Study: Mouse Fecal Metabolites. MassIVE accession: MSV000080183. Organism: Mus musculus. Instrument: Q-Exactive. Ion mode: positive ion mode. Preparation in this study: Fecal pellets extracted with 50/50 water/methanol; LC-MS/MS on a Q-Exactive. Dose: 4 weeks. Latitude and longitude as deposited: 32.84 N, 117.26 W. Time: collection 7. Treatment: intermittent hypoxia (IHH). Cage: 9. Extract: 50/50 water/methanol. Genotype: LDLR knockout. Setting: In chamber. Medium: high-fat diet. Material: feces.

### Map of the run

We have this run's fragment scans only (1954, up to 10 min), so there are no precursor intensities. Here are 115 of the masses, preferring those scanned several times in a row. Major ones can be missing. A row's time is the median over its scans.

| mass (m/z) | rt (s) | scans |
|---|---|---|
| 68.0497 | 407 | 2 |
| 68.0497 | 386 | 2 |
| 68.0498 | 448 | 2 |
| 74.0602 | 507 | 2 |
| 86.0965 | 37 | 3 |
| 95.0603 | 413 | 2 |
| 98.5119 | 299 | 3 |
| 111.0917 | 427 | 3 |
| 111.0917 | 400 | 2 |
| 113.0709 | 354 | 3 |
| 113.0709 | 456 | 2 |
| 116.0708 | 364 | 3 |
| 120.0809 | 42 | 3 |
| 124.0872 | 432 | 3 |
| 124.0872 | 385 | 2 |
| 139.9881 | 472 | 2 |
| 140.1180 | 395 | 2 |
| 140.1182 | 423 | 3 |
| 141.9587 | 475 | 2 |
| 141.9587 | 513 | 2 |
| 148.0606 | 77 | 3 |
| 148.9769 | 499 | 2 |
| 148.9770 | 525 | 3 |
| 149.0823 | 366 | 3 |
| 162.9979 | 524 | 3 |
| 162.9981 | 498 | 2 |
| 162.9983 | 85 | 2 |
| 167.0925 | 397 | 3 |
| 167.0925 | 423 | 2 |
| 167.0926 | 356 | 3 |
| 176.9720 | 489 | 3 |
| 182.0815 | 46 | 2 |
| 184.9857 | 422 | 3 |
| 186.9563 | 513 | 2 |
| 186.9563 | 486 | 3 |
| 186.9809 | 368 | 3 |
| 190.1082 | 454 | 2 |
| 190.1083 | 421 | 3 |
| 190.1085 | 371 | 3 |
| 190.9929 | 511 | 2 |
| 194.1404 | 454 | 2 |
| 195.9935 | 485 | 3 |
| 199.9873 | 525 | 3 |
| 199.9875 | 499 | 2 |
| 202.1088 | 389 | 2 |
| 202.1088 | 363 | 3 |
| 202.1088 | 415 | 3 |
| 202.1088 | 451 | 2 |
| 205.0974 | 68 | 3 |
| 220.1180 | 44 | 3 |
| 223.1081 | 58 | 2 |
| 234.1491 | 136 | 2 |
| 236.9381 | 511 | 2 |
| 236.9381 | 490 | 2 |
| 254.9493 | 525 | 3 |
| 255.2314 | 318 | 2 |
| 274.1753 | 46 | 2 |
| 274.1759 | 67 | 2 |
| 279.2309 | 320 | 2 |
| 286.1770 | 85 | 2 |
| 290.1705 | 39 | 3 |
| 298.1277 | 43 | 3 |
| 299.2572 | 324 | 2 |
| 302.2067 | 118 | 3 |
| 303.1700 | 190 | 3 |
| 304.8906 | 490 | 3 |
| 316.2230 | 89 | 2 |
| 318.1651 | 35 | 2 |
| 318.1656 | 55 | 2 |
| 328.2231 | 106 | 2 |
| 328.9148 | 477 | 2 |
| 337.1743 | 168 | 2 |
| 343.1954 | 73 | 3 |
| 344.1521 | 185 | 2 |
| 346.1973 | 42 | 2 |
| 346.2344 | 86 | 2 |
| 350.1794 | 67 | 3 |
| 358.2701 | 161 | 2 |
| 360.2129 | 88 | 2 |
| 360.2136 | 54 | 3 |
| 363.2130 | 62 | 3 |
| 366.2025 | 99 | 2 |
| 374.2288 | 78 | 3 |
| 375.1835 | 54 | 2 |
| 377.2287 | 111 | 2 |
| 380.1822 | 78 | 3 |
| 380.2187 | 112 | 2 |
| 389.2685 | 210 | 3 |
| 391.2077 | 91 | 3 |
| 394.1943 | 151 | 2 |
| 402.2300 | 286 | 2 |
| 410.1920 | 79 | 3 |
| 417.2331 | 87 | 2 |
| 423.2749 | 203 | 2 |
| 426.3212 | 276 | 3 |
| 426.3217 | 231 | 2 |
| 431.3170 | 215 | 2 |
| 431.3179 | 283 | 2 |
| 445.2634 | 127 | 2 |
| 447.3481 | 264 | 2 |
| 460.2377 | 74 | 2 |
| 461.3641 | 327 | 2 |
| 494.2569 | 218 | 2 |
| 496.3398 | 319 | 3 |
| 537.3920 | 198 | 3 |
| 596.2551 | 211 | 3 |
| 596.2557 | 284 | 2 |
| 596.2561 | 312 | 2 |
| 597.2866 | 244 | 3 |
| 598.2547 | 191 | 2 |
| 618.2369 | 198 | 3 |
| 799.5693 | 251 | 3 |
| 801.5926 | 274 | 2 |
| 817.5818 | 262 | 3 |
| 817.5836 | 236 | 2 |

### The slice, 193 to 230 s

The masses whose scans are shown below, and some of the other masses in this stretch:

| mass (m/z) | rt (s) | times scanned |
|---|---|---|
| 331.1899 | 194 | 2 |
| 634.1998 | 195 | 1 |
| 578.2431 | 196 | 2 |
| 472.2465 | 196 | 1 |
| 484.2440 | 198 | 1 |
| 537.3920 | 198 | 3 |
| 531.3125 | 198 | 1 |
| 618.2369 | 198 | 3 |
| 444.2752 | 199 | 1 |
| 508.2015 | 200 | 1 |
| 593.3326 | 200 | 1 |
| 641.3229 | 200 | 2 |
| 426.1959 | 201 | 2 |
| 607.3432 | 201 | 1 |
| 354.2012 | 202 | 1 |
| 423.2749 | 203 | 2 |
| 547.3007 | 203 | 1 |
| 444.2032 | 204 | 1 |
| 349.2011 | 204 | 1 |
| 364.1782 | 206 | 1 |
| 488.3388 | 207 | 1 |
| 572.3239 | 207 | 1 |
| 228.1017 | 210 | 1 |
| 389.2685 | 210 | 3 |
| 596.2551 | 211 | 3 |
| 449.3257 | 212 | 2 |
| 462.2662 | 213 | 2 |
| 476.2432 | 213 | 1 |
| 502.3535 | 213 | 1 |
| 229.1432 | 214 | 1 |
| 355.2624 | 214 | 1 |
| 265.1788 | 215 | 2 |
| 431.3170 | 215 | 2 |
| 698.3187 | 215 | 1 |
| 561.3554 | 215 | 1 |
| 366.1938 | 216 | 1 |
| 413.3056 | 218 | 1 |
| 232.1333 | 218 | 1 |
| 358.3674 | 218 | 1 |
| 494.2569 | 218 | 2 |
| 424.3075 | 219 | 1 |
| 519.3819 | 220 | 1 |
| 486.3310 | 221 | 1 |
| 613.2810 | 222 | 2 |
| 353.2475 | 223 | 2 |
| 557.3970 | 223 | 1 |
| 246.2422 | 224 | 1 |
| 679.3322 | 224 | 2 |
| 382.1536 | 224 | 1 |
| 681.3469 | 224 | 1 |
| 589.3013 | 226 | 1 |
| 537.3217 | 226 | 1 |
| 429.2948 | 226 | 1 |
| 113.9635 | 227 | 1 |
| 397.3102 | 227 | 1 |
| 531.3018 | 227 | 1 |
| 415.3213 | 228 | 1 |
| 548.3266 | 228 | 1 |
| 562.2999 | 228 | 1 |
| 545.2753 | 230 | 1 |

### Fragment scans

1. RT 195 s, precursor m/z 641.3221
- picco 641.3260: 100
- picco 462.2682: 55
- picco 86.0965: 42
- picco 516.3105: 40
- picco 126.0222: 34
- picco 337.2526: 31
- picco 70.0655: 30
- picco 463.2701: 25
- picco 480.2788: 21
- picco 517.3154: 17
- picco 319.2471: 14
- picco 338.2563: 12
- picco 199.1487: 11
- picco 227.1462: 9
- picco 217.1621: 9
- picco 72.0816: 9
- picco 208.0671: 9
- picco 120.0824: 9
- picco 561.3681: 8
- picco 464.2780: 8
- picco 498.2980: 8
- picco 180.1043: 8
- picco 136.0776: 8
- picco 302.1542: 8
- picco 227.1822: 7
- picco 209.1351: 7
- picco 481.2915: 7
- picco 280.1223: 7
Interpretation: Losses from the precursor: SO3 to 561.3681. Small ions: 86.0965 C5H12N+, 72.0816 C4H10N+, 70.0655 C4H8N+. Formula: undetermined. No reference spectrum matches.

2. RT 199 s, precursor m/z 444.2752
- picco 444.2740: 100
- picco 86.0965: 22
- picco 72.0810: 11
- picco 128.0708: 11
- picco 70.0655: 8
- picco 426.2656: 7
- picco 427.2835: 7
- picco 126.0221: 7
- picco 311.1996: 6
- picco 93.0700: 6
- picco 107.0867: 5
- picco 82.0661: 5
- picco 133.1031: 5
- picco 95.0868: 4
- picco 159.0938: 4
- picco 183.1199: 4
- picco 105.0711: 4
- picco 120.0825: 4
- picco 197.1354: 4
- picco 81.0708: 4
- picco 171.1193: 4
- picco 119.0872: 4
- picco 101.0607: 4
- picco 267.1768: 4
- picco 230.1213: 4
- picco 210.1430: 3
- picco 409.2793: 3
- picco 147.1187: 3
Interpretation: Losses from the precursor: H2O to 426.2656. Small ions: 101.0607 C5H9O2+, 93.0700 C7H9+, 86.0965 C5H12N+, 82.0661 C5H8N+, 81.0708 C6H9+, 72.0810 C4H10N+, 70.0655 C4H8N+. Formula: undetermined. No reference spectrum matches.

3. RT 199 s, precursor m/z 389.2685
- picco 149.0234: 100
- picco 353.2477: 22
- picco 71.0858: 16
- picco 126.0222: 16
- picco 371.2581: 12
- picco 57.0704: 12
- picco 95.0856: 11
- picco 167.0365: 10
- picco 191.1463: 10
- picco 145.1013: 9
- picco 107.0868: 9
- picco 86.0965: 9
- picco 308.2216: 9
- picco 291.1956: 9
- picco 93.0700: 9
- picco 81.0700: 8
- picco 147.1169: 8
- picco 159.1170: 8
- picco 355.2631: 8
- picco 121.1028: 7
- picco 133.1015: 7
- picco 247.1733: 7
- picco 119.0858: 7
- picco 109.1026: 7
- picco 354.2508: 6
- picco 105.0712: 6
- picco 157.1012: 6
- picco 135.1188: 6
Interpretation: C24H37O4+; most likely C24H36O4 as [M+H]+. No structure assigned. (p = 0.78).
Assigned peaks: m/z 57.0704 C4H9+; m/z 71.0858 C5H11+; m/z 81.0700 C6H9+; m/z 93.0700 C7H9+; m/z 95.0856 C7H11+; m/z 119.0858 C9H11+; m/z 133.1015 C10H13+; m/z 145.1013 C11H13+; m/z 147.1169 C11H15+; m/z 149.0234 C8H5O3+; m/z 157.1012 C12H13+; m/z 159.1170 C12H15+; m/z 291.1956 C18H27O3+; m/z 353.2477 C24H33O2+; m/z 371.2581 C24H35O3+

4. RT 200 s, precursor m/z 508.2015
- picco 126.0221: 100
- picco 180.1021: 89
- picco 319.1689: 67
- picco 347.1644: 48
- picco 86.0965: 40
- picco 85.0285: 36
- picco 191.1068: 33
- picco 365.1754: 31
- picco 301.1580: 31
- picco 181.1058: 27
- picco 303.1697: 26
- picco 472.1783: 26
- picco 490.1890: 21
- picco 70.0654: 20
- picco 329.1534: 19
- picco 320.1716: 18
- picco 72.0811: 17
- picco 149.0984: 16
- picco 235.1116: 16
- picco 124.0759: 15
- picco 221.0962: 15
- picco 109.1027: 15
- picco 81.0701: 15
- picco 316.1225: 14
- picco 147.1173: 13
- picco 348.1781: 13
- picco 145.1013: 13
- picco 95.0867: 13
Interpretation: Ion formula probably C25H34NO8S+. (p = 0.76).
Assigned peaks: m/z 70.0654 C4H8N+; m/z 72.0811 C4H10N+; m/z 81.0701 C6H9+; m/z 85.0285 C4H5O2+; m/z 86.0965 C5H12N+; m/z 95.0867 C7H11+; m/z 124.0759 C7H10NO+; m/z 126.0221 C2H8NO3S+; m/z 145.1013 C11H13+; m/z 147.1173 C11H15+; m/z 149.0984 C7H17OS+; m/z 180.1021 C10H14NO2+; m/z 191.1068 C12H15O2+; m/z 221.0962 C16H13O+; m/z 235.1116 C17H15O+; m/z 301.1580 C22H21O+; m/z 316.1225 C14H22NO5S+; m/z 319.1689 C22H23O2+; m/z 329.1534 C23H21O2+; m/z 347.1644 C23H23O3+; m/z 348.1781 C23H26NS+; m/z 365.1754 C23H25O4+; m/z 472.1783 C25H30NO6S+; m/z 490.1890 C25H32NO7S+

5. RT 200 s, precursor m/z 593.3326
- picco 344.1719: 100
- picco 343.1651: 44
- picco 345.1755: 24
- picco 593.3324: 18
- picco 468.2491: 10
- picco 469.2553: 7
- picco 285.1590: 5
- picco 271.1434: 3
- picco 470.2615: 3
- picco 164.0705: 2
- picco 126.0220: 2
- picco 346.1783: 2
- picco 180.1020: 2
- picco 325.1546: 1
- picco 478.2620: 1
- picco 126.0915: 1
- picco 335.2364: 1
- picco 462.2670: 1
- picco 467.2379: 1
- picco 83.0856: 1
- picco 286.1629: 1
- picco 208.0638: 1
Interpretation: C33H45N4O6+; most likely C33H44N4O6 as [M+H]+. No structure assigned. (p = 0.74). Class: Tetrapyrroles and derivatives.
Assigned peaks: m/z 285.1590 C17H21N2O2+; m/z 343.1651 C19H23N2O4+; m/z 344.1719 C19H24N2O4+•; m/z 468.2491 C26H34N3O5+; m/z 469.2553 C28H37O6+; m/z 593.3324 C33H45N4O6+ (precursor)
Ranked candidates for C33H44N4O6 [M+H]+: CCC1=C(C)C(Cc2[nH]c(C=C3N=C(CC4NC(=O)C(C)C4CC)C(C)=C3CCC(=O)O)c(CCC(=O)O)c2C)NC1=O (in silico) (0.16); none of these (0.84)

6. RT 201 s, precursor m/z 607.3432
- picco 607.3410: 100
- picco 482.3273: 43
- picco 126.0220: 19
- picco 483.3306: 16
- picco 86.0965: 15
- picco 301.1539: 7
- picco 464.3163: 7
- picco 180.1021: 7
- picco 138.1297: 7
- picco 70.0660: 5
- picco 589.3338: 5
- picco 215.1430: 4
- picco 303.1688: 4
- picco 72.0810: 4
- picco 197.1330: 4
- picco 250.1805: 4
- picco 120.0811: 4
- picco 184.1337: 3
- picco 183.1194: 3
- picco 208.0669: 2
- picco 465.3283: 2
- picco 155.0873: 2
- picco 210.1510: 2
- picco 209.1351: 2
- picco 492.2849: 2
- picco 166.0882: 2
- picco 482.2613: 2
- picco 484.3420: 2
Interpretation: Losses from the precursor: H2O to 589.3338. Small ions: 120.0811 C8H10N+, 86.0965 C5H12N+, 72.0810 C4H10N+, 70.0660 C4H8N+. Formula: undetermined. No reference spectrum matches.

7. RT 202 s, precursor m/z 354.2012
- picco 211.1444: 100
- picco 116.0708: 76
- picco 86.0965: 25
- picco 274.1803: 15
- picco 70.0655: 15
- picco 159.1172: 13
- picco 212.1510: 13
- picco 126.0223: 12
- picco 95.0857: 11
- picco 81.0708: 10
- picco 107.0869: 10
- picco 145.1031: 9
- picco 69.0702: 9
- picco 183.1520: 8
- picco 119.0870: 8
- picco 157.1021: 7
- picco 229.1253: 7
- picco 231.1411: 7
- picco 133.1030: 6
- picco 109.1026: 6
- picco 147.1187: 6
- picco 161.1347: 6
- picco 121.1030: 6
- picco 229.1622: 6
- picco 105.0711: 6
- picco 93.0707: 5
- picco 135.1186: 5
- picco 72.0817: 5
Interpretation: C17H28N3O5+; most likely C17H27N3O5 as [M+H]+. No structure assigned. (p = 0.71).
Assigned peaks: m/z 69.0702 C5H9+; m/z 70.0655 C4H8N+; m/z 72.0817 C4H10N+; m/z 81.0708 C6H9+; m/z 86.0965 C5H12N+; m/z 93.0707 C7H9+; m/z 95.0857 C7H11+; m/z 116.0708 C5H10NO2+; m/z 157.1021 C12H13+; m/z 159.1172 C12H15+; m/z 211.1444 C11H19N2O2+

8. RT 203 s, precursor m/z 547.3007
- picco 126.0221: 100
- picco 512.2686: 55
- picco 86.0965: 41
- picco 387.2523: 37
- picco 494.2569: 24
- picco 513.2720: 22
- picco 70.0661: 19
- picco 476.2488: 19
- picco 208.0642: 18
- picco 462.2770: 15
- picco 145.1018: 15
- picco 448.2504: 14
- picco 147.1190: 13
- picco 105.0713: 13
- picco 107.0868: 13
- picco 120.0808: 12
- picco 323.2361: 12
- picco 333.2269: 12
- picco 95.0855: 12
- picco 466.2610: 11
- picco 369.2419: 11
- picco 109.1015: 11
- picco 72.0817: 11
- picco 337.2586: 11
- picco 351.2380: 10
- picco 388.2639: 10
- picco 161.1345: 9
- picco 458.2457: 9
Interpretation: Small ions: 145.1018 C11H13+, 120.0808 C8H10N+, 109.1015 C8H13+, 95.0855 C7H11+, 86.0965 C5H12N+, 72.0817 C4H10N+, 70.0661 C4H8N+. Formula: undetermined. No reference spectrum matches.

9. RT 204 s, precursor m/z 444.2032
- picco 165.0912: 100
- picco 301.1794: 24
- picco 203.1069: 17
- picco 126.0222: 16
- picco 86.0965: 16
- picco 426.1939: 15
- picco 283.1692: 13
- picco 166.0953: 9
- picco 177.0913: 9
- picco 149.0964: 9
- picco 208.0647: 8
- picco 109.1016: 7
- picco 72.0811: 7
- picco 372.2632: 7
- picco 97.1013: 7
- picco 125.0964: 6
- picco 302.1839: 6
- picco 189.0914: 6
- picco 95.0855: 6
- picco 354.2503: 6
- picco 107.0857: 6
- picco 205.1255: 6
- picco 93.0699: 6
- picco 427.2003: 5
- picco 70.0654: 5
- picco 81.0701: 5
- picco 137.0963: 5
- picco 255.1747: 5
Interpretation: Losses from the precursor: H2O to 426.1939. Small ions: 109.1016 C8H13+, 107.0857 C8H11+, 97.1013 C7H13+, 95.0855 C7H11+, 93.0699 C7H9+, 86.0965 C5H12N+, 81.0701 C6H9+, 72.0811 C4H10N+, 70.0654 C4H8N+. Ranked ion formulas (unconfirmed): C19H35NNaO7S+ 0.48. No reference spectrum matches.

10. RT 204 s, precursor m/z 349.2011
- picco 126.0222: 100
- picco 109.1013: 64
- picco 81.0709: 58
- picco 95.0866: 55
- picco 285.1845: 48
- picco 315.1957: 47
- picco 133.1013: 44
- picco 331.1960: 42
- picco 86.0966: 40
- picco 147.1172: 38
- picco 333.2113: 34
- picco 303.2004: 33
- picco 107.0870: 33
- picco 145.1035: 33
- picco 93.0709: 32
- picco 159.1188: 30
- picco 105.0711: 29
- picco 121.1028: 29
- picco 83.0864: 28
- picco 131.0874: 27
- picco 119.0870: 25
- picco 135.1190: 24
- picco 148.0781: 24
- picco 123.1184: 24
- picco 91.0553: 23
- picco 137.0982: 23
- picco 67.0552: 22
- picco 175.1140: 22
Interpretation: Losses from the precursor: CH2O2 + H2O to 285.1845. Small ions: 147.1172 C11H15+, 133.1013 C10H13+, 109.1013 C8H13+, 95.0866 C7H11+, 93.0709 C7H9+, 91.0553 C7H7+, 86.0966 C5H12N+, 83.0864 C6H11+, 81.0709 C6H9+, 67.0552 C5H7+. Formula: undetermined. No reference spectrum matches.

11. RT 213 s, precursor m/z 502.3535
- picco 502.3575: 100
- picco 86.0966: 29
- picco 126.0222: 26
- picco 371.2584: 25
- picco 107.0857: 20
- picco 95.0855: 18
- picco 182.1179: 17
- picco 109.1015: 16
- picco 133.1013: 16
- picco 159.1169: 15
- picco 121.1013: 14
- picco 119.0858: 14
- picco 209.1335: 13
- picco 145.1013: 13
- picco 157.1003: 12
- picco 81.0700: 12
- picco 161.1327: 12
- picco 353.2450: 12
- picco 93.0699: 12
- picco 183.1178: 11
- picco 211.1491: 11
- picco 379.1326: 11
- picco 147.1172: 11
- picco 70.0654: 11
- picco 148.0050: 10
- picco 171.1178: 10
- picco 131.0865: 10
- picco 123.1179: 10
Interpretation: Small ions: 171.1178 C13H15+, 161.1327 C12H17+, 159.1169 C12H15+, 147.1172 C11H15+, 145.1013 C11H13+, 133.1013 C10H13+, 131.0865 C10H11+, 123.1179 C9H15+, 121.1013 C9H13+, 119.0858 C9H11+, 109.1015 C8H13+, 107.0857 C8H11+, 95.0855 C7H11+, 93.0699 C7H9+, 86.0966 C5H12N+, 81.0700 C6H9+, 70.0654 C4H8N+. Formula: undetermined. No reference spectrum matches.

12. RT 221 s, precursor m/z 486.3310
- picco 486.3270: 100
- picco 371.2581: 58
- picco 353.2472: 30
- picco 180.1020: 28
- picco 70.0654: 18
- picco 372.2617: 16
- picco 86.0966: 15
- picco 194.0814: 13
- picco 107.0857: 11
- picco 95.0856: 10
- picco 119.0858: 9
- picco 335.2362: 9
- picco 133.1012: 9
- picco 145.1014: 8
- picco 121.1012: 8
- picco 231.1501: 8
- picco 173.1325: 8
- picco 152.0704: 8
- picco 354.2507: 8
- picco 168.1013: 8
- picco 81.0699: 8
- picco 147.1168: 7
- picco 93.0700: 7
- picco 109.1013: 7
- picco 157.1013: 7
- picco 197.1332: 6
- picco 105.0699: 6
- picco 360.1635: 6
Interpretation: Small ions: 173.1325 C13H17+, 157.1013 C12H13+, 147.1168 C11H15+, 145.1014 C11H13+, 133.1012 C10H13+, 121.1012 C9H13+, 119.0858 C9H11+, 109.1013 C8H13+, 107.0857 C8H11+, 105.0699 C8H9+, 95.0856 C7H11+, 93.0700 C7H9+, 86.0966 C5H12N+, 81.0699 C6H9+, 70.0654 C4H8N+. Ranked ion formulas (unconfirmed): C28H44N3O4+ 0.21. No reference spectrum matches.

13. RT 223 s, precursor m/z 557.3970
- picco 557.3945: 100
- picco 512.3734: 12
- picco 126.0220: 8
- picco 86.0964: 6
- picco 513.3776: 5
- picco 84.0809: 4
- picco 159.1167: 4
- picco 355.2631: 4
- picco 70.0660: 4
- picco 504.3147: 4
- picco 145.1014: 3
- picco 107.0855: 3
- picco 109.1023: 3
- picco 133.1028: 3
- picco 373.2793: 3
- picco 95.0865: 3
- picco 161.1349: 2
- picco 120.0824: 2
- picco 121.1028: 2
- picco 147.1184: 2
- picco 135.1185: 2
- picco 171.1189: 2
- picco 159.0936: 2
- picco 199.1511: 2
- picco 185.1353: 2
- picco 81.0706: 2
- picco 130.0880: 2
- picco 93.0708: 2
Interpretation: Losses from the precursor: CH3NO to 512.3734. Small ions: 159.1167 C12H15+, 145.1014 C11H13+, 109.1023 C8H13+, 107.0855 C8H11+, 95.0865 C7H11+, 93.0708 C7H9+, 86.0964 C5H12N+, 84.0809 C5H10N+, 81.0706 C6H9+, 70.0660 C4H8N+. Formula: undetermined. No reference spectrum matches.

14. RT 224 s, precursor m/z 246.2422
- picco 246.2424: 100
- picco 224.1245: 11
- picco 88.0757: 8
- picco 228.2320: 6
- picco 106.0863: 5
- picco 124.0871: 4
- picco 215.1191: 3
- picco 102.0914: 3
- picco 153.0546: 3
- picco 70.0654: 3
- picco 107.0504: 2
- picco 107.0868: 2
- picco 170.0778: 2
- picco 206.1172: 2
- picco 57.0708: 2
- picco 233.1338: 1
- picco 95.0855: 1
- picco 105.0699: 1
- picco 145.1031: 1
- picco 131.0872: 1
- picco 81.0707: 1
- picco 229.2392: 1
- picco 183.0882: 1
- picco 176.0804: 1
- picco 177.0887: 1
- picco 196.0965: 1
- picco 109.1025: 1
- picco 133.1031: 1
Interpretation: Ion formula C14H32NO2+; adduct and structure open.

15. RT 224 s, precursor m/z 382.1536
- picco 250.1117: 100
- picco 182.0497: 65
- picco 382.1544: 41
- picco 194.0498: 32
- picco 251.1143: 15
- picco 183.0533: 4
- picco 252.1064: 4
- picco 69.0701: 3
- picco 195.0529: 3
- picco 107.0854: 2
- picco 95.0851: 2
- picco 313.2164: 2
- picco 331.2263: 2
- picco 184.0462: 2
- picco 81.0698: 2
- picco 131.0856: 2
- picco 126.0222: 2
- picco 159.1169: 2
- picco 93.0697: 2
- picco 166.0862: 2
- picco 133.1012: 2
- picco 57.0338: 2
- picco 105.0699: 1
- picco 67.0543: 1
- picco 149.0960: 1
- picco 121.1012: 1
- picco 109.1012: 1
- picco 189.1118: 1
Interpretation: Likely CSc1nc(NCC=C(C)C)c2ncn(C3OC(CO)C(O)C3O)c2n1 (C16H23N5O4S, [M+H]+). (p = 0.74).
Assigned peaks: m/z 182.0497 C6H8N5S+; m/z 194.0498 C7H8N5S+; m/z 250.1117 C11H16N5S+ (*n1cnc2c(NCC=C(C)C)nc(SC)nc21); m/z 382.1544 C16H24N5O4S+ (precursor)
Ranked candidates for C16H23N5O4S [M+H]+: CSc1nc(NCC=C(C)C)c2ncn(C3OC(CO)C(O)C3O)c2n1 (0.74); none of these (0.26)

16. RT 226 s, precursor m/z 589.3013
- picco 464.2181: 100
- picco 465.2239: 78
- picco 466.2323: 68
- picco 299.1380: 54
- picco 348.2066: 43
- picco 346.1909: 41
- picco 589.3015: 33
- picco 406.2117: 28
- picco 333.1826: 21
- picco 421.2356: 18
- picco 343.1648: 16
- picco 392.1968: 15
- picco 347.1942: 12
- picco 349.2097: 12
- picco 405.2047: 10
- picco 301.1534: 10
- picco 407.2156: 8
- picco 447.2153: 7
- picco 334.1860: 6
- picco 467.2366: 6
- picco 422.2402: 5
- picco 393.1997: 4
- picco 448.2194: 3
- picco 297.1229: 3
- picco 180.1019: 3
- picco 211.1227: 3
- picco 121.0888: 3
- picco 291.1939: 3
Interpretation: C33H41N4O6+; most likely C33H40N4O6 as [M+H]+. No structure assigned. (p = 0.86).
Assigned peaks: m/z 299.1380 C17H19N2O3+; m/z 301.1534 C17H21N2O3+; m/z 333.1826 C18H25N2O4+; m/z 343.1648 C19H23N2O4+; m/z 346.1909 C22H24N3O+; m/z 348.2066 C22H26N3O+; m/z 392.1968 C23H26N3O3+; m/z 406.2117 C24H28N3O3+; m/z 447.2153 C28H31O5+; m/z 464.2181 C26H30N3O5+; m/z 465.2239 C26H31N3O5+•; m/z 466.2323 C26H32N3O5+; m/z 589.3015 C33H41N4O6+ (precursor)
Ranked candidates for C33H40N4O6 [M+H]+: CC=C1C(=CC2=NC(=Cc3[nH]c(CC4NC(=O)C(CC)=C4C)c(C)c3CCC(=O)O)C(CCC(=O)O)=C2C)NC(=O)C1C (in silico) (0.13); none of these (0.87)

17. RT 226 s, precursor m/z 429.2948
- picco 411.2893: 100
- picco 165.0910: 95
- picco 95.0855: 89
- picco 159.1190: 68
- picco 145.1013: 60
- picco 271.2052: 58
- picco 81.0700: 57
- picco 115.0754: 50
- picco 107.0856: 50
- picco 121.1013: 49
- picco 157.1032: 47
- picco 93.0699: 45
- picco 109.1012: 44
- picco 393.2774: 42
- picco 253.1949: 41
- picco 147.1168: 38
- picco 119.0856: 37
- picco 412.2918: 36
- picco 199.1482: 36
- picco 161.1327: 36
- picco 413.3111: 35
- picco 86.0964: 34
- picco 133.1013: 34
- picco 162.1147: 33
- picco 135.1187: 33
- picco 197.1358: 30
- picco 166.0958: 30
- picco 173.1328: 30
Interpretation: Small ions: 173.1328 C13H17+, 161.1327 C12H17+, 147.1168 C11H15+, 145.1013 C11H13+, 133.1013 C10H13+, 121.1013 C9H13+, 119.0856 C9H11+, 109.1012 C8H13+, 107.0856 C8H11+, 95.0855 C7H11+, 93.0699 C7H9+, 86.0964 C5H12N+, 81.0700 C6H9+. Formula: undetermined. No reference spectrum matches.

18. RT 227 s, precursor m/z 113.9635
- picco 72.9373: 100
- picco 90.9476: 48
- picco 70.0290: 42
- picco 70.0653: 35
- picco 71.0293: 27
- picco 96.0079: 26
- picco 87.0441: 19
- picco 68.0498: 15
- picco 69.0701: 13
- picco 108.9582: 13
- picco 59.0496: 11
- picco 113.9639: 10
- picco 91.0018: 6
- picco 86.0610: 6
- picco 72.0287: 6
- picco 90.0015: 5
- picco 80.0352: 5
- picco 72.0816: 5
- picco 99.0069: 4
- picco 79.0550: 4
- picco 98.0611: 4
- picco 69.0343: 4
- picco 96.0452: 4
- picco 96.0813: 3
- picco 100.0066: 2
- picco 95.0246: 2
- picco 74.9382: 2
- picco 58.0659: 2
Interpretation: Reads as iron adduct ion (FeC2H4NO+). (p = 0.97)

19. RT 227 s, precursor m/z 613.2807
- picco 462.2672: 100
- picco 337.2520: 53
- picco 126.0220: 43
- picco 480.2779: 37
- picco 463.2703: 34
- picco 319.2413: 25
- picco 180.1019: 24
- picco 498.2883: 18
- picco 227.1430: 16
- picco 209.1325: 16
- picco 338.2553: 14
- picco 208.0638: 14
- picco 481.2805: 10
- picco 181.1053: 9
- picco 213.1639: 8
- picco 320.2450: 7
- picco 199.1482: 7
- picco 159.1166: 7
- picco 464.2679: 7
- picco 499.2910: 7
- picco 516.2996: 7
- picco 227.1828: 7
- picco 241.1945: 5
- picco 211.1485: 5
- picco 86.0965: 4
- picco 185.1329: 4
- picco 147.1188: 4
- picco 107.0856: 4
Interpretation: [M+NH4]+ of C26H45NO10S2; a weak lead is 3-Sulfocholyltaurine, CC(CCC(=O)NCCS(=O)(=O)O)C1CCC2C3C(O)CC4CC(OS(=O)(=O)O)CCC4(C)C3CC(O)C12C or something close to it. (p = 0.52).
Assigned peaks: m/z 126.0220 C2H8NO3S+; m/z 159.1166 C12H15+; m/z 180.1019 C10H14NO2+; m/z 199.1482 C15H19+; m/z 208.0638 C7H14NO4S+; m/z 211.1485 C16H19+; m/z 213.1639 C16H21+; m/z 227.1430 C16H19O+; m/z 227.1828 C14H27S+; m/z 241.1945 C18H25+; m/z 462.2672 C22H40NO9+; m/z 464.2679 C22H42NO7S+; m/z 498.2883 C23H48NO6S2+; m/z 516.2996 C26H46NO7S+
Ranked candidates for C26H45NO10S2 [M+NH4]+: 3-Sulfocholyltaurine, CC(CCC(=O)NCCS(=O)(=O)O)C1CCC2C3C(O)CC4CC(OS(=O)(=O)O)CCC4(C)C3CC(O)C12C (0.28); CC(CCC(=O)NCCS(=O)(=O)O)C1CCC2C3C(OS(=O)(=O)O)CC4CC(O)CCC4(C)C3CC(O)C12C (0.14); CC(CCC(=O)NCCS(=O)(=O)O)C1CCC2C3C(O)CC4CC(O)CCC4(C)C3CC(OS(=O)(=O)O)C12C (in silico) (0.03); none of these (0.55)

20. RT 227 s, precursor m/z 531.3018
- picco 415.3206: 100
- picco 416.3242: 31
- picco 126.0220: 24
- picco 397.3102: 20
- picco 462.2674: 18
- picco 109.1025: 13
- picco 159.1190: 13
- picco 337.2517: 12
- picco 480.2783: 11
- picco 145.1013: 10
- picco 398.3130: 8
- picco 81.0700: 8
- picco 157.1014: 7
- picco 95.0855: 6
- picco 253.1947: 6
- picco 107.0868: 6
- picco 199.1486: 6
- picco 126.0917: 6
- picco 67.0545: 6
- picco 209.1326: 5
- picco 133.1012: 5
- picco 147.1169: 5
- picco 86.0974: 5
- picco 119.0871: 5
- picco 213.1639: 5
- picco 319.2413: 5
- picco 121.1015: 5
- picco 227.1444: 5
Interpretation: Small ions: 157.1014 C12H13+, 145.1013 C11H13+, 133.1012 C10H13+, 95.0855 C7H11+, 81.0700 C6H9+, 67.0545 C5H7+. Formula: undetermined. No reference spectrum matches.

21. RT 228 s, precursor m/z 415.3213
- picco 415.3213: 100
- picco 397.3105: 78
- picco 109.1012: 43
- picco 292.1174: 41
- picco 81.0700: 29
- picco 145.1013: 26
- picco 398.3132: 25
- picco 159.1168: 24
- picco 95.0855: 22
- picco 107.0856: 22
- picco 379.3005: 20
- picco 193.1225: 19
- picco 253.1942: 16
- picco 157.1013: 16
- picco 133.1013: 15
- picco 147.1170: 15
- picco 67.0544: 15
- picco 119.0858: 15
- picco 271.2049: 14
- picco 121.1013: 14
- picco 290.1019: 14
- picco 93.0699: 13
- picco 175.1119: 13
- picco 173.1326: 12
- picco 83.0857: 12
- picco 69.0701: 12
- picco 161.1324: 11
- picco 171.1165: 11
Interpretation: Losses from the precursor: H2O to 397.3105, 2 H2O to 379.3005. Small ions: 173.1326 C13H17+, 171.1165 C13H15+, 161.1324 C12H17+, 159.1168 C12H15+, 157.1013 C12H13+, 147.1170 C11H15+, 145.1013 C11H13+, 133.1013 C10H13+, 121.1013 C9H13+, 119.0858 C9H11+, 109.1012 C8H13+, 107.0856 C8H11+, 95.0855 C7H11+, 93.0699 C7H9+, 83.0857 C6H11+, 81.0700 C6H9+, 69.0701 C5H9+, 67.0544 C5H7+. Formula: undetermined. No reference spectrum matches.

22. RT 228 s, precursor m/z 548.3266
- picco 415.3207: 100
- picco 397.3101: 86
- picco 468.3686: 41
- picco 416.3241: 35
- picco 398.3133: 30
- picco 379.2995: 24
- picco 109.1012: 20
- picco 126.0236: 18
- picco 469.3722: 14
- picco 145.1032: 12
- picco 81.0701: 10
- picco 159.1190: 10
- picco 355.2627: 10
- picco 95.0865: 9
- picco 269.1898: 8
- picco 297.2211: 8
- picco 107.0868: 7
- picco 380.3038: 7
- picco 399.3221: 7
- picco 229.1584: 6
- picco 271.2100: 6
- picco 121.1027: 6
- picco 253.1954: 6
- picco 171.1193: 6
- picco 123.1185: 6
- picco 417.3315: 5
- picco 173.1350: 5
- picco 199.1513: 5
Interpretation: Ion formula probably C27H50NO8S+.

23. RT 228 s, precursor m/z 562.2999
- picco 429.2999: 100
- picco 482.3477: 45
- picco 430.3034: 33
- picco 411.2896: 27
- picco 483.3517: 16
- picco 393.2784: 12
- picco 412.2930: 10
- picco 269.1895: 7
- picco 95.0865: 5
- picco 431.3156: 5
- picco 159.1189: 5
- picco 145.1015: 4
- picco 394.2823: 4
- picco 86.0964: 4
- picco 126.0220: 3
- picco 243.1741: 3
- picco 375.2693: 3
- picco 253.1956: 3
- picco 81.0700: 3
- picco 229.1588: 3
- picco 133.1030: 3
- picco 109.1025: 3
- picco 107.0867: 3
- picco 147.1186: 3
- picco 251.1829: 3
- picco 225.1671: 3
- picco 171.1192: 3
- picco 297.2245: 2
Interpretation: Ion formula probably C27H48NO9S+. This scan alone may not settle the call.

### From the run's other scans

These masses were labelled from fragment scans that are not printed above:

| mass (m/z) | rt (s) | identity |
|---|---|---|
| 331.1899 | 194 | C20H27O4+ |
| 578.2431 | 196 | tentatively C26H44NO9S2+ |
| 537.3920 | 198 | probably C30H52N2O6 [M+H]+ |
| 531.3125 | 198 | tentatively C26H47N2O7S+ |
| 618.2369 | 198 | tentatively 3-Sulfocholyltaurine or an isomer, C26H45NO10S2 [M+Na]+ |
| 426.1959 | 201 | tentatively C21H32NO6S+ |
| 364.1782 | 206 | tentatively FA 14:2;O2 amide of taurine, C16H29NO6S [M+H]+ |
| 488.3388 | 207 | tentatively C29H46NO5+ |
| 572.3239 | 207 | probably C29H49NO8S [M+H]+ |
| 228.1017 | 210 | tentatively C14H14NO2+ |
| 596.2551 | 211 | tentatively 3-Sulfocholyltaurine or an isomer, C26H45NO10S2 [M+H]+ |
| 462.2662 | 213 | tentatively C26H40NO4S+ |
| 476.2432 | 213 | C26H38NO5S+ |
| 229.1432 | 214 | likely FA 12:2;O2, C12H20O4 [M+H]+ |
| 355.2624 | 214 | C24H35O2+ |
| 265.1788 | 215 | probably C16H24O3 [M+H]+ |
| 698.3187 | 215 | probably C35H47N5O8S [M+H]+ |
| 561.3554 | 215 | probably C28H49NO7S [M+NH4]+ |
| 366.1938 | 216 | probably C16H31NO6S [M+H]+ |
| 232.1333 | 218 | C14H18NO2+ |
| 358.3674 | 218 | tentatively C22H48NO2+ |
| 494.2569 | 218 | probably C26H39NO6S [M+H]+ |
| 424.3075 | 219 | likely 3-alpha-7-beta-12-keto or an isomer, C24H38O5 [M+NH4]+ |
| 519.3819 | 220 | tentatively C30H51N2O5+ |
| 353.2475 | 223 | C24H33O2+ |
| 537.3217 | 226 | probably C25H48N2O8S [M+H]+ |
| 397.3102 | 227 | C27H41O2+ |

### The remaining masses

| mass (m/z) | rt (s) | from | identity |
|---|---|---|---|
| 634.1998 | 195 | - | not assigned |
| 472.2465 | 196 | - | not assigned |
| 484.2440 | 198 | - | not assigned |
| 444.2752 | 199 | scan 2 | not assigned |
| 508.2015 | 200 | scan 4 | tentatively C25H34NO8S+ |
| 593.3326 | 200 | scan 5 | probably C33H44N4O6 [M+H]+ |
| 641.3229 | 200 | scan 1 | not assigned |
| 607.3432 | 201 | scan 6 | not assigned |
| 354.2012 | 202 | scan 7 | probably C17H27N3O5 [M+H]+ |
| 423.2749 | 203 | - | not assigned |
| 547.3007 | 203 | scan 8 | not assigned |
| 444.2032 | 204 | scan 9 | not assigned |
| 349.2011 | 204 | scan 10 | not assigned |
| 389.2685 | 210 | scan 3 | probably C24H36O4 [M+H]+ |
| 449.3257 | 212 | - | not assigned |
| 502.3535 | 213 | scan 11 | not assigned |
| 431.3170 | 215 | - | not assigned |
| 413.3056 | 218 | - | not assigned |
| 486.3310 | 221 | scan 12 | not assigned |
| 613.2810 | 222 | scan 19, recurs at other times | tentatively 3-Sulfocholyltaurine or an isomer, C26H45NO10S2 [M+NH4]+ (perhaps background, or a peak's tail) |
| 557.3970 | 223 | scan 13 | not assigned |
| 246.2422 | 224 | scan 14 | probably C14H32NO2+ |
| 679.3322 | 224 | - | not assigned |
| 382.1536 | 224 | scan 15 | likely CSc1nc(NCC=C(C)C)c2ncn(C3OC(CO)C(O)C3O)c2n1, C16H23N5O4S [M+H]+ |
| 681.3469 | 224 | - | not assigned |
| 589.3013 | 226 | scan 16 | probably C33H40N4O6 [M+H]+ |
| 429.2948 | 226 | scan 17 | not assigned |
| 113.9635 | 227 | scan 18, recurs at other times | probably an iron adduct ion (perhaps background, or a peak's tail) |
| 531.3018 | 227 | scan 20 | not assigned |
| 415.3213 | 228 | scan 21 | not assigned |
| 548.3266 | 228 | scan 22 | tentatively C27H50NO8S+ |
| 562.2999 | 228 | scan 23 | tentatively C27H48NO9S+ |
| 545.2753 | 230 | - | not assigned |